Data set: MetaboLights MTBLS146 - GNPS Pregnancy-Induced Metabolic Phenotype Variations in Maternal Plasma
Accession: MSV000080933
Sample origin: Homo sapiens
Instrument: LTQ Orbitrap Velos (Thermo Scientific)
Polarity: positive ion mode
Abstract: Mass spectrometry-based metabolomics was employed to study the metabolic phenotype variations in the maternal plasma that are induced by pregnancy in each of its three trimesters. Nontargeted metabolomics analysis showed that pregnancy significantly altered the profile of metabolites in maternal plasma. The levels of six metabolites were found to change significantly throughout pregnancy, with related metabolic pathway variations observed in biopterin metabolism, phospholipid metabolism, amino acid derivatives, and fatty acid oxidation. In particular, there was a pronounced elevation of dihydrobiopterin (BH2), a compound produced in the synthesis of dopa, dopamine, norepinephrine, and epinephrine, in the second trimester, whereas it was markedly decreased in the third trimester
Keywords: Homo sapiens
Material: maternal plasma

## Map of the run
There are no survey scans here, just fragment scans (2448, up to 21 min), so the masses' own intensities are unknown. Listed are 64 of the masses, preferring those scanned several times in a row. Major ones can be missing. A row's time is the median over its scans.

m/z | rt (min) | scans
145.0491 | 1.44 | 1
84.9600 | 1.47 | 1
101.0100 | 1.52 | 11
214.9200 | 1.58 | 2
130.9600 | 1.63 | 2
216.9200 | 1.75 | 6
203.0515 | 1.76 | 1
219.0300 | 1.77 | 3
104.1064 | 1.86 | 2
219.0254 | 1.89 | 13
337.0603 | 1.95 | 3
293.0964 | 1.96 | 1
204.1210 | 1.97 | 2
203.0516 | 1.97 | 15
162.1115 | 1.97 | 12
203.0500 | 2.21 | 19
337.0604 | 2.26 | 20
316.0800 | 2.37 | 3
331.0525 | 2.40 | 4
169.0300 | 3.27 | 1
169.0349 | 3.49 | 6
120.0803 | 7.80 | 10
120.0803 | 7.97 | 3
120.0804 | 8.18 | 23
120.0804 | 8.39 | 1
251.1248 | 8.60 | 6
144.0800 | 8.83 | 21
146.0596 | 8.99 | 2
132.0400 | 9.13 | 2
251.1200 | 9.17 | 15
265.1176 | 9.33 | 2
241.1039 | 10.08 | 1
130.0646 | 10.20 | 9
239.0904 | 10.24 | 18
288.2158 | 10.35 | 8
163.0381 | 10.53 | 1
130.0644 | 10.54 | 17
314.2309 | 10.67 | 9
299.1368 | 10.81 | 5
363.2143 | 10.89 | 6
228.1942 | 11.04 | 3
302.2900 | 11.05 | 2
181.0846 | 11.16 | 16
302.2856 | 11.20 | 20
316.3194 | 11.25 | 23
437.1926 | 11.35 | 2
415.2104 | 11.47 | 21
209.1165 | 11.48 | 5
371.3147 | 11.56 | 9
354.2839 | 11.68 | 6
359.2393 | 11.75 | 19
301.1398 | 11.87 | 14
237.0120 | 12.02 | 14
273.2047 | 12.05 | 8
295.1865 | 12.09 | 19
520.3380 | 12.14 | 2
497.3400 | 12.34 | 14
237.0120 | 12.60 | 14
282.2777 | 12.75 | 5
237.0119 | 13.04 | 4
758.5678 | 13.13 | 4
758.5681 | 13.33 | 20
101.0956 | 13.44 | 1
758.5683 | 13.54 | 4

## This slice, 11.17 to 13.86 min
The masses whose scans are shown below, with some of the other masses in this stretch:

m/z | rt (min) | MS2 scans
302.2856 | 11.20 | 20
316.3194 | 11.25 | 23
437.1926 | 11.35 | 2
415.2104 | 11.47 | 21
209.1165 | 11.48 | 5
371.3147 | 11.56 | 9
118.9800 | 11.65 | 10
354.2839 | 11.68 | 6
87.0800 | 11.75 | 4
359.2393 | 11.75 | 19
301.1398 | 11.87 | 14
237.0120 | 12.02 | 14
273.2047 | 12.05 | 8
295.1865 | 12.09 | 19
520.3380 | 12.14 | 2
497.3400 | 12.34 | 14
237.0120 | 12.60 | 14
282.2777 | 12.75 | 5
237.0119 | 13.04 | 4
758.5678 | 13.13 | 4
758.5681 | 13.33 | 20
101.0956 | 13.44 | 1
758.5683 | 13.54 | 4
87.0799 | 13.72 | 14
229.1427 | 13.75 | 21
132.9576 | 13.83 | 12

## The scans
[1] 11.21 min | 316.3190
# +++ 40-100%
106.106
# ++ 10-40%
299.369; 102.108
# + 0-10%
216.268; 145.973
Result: Ion formula probably C19H42NO2+. A better scan would help confirm this. Some main peaks are unassigned, so the spectrum may be mixed.

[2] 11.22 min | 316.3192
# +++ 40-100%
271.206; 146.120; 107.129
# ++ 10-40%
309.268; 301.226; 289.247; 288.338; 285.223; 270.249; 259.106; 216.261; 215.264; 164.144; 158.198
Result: Ion formula probably C19H42NO2+. A better scan would help confirm this. Some main peaks are unassigned, so the spectrum may be mixed.

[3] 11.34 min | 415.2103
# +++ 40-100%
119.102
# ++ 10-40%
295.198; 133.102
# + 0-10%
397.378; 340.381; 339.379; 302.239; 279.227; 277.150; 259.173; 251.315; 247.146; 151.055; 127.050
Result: Ion formula probably C24H31O6+. A better scan would help confirm this. Some main peaks are unassigned, so the spectrum may be mixed.

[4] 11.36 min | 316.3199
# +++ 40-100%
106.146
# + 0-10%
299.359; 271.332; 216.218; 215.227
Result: Ion formula probably C19H42NO2+. A better scan would help confirm this. Some main peaks are unassigned, so the spectrum may be mixed.

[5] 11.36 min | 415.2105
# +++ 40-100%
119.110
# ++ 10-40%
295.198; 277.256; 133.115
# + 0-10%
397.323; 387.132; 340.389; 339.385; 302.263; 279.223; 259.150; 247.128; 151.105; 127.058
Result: Ion formula probably C24H31O6+. A better scan would help confirm this. Some main peaks are unassigned, so the spectrum may be mixed.

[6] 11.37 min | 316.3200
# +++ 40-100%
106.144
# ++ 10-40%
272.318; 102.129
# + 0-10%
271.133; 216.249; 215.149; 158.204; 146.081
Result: Ion formula probably C19H42NO2+. A better scan would help confirm this. Some main peaks are unassigned, so the spectrum may be mixed.

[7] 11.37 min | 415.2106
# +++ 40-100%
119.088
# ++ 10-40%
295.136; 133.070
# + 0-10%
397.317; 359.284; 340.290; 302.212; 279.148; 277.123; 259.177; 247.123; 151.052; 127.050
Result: Ion formula probably C24H31O6+. A better scan would help confirm this. Some main peaks are unassigned, so the spectrum may be mixed.

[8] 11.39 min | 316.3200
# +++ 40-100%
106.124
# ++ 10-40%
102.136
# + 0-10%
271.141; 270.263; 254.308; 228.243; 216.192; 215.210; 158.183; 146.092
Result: Ion formula probably C19H42NO2+. A better scan would help confirm this. Some main peaks are unassigned, so the spectrum may be mixed.

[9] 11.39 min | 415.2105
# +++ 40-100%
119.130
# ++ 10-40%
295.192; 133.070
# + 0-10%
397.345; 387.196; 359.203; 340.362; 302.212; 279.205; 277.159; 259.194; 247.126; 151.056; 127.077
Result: Ion formula probably C24H31O6+. A better scan would help confirm this. Some main peaks are unassigned, so the spectrum may be mixed.

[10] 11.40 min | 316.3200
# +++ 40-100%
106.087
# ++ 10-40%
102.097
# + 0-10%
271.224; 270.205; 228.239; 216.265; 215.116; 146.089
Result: Ion formula probably C19H42NO2+.

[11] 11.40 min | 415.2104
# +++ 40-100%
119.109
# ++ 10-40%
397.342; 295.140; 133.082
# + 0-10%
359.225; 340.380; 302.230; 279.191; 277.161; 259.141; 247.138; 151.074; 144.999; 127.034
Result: Ion formula probably C22H32NaO6+. A better scan would help confirm this. Some main peaks are unassigned, so the spectrum may be mixed.

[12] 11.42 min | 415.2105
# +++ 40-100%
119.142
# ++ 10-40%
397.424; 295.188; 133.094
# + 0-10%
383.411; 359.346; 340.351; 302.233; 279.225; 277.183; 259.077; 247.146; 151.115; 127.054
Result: Ion formula probably C22H32NaO6+. A better scan would help confirm this. Some main peaks are unassigned, so the spectrum may be mixed.

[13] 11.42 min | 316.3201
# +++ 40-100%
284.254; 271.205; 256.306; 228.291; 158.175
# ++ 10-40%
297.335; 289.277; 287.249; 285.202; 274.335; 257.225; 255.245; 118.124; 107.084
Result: Ion formula probably C19H42NO2+. A better scan would help confirm this. Some main peaks are unassigned, so the spectrum may be mixed.

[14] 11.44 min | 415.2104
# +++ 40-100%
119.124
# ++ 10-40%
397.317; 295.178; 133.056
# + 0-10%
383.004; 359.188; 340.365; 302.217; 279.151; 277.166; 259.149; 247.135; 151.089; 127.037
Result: Ion formula probably C22H32NaO6+. A better scan would help confirm this. Some main peaks are unassigned, so the spectrum may be mixed.

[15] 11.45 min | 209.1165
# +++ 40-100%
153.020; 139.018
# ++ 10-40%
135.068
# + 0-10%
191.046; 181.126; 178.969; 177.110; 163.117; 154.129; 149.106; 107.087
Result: Ion formula probably C12H17O3+. A better scan would help confirm this. Some main peaks are unassigned, so the spectrum may be mixed.

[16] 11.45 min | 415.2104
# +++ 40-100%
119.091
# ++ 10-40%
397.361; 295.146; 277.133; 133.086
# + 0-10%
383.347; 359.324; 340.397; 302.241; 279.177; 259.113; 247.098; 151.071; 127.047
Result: Ion formula probably C24H31O6+. A better scan would help confirm this.

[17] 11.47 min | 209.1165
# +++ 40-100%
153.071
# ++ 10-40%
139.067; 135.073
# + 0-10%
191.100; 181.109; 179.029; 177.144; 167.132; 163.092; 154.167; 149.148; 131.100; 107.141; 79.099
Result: Ion formula C12H17O3+; adduct and structure open. A better scan would help confirm this. Some main peaks are unassigned, so the spectrum may be mixed.

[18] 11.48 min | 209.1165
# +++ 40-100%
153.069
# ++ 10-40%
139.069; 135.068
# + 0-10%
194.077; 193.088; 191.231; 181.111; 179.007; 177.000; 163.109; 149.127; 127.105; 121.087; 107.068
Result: Ion formula C12H17O3+; adduct and structure open. A better scan would help confirm this.

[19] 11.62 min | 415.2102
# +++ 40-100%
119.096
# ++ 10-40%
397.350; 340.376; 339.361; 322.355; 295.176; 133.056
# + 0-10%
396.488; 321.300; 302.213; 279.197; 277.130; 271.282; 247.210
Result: Ion formula probably C24H31O6+. A better scan would help confirm this. Some main peaks are unassigned, so the spectrum may be mixed.

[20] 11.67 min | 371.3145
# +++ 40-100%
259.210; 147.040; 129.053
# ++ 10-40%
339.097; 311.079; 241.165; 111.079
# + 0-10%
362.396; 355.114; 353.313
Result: Ion formula probably C22H43O4+. A better scan would help confirm this. Some main peaks are unassigned, so the spectrum may be mixed.

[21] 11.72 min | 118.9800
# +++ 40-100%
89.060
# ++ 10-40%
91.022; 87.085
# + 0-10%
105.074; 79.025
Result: Reads as inorganic or metal-containing ion. A better scan would help confirm this.

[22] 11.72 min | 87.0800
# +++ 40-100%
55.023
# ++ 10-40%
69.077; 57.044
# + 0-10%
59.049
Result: Ion formula probably C5H11O+. A better scan would help confirm this. Some main peaks are unassigned, so the spectrum may be mixed.

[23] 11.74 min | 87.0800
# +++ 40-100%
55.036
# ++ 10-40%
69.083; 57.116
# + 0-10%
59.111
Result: Ion formula probably C5H11O+. Some main peaks are unassigned, so the spectrum may be mixed.

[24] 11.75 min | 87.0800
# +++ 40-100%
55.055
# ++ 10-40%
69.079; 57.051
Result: Ion formula probably C5H11O+.
Annotated peaks: 55.055 C4H7+ (loss of CH4O)

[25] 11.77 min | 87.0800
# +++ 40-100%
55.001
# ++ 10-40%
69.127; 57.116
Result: Ion formula probably C5H11O+. Some main peaks are unassigned, so the spectrum may be mixed.

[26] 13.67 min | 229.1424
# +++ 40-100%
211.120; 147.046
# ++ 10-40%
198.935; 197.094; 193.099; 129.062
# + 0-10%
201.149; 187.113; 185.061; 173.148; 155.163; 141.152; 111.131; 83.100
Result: Ion formula probably C12H21O4+. A better scan would help confirm this. Some main peaks are unassigned, so the spectrum may be mixed.

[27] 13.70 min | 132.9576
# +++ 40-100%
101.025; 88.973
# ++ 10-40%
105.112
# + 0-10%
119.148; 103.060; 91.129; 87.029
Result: Reads as inorganic or metal-containing ion. A better scan would help confirm this.

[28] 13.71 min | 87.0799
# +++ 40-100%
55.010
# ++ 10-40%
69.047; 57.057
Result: Ion formula probably C5H11O+. A better scan would help confirm this. Some main peaks are unassigned, so the spectrum may be mixed.

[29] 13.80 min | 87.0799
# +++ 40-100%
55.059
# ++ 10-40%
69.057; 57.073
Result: Ion formula C5H11O+; adduct and structure open. A better scan would help confirm this. Some main peaks are unassigned, so the spectrum may be mixed.

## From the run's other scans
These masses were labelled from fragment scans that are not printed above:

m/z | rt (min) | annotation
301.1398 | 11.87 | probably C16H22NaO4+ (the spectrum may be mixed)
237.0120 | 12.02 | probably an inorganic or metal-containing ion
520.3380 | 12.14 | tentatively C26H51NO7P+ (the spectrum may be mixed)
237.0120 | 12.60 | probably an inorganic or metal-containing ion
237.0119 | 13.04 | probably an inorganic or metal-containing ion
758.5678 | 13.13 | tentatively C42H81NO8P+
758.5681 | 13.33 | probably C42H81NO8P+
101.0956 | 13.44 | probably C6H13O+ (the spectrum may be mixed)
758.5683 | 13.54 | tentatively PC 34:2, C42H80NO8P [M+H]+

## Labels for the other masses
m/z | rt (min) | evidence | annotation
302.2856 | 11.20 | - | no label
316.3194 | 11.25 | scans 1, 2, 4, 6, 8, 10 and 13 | tentatively C19H42NO2+ (the spectrum may be mixed)
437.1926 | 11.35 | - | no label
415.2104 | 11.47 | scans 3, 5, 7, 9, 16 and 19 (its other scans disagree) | tentatively C24H31O6+ (the spectrum may be mixed)
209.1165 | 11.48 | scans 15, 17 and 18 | tentatively C12H17O3+ (the spectrum may be mixed)
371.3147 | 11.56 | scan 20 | tentatively C22H43O4+ (the spectrum may be mixed)
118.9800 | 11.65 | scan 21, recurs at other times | probably an inorganic or metal-containing ion (perhaps background, or a peak's tail)
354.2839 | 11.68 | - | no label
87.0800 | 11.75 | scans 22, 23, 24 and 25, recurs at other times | tentatively C5H11O+ (the spectrum may be mixed) (perhaps background, or a peak's tail)
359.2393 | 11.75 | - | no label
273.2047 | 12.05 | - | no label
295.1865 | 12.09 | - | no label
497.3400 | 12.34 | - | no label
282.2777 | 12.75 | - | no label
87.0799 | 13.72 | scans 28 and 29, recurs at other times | tentatively C5H11O+ (the spectrum may be mixed) (perhaps background, or a peak's tail)
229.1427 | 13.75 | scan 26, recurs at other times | tentatively C12H21O4+ (the spectrum may be mixed) (perhaps background, or a peak's tail)
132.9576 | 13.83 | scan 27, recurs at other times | probably an inorganic or metal-containing ion (perhaps background, or a peak's tail)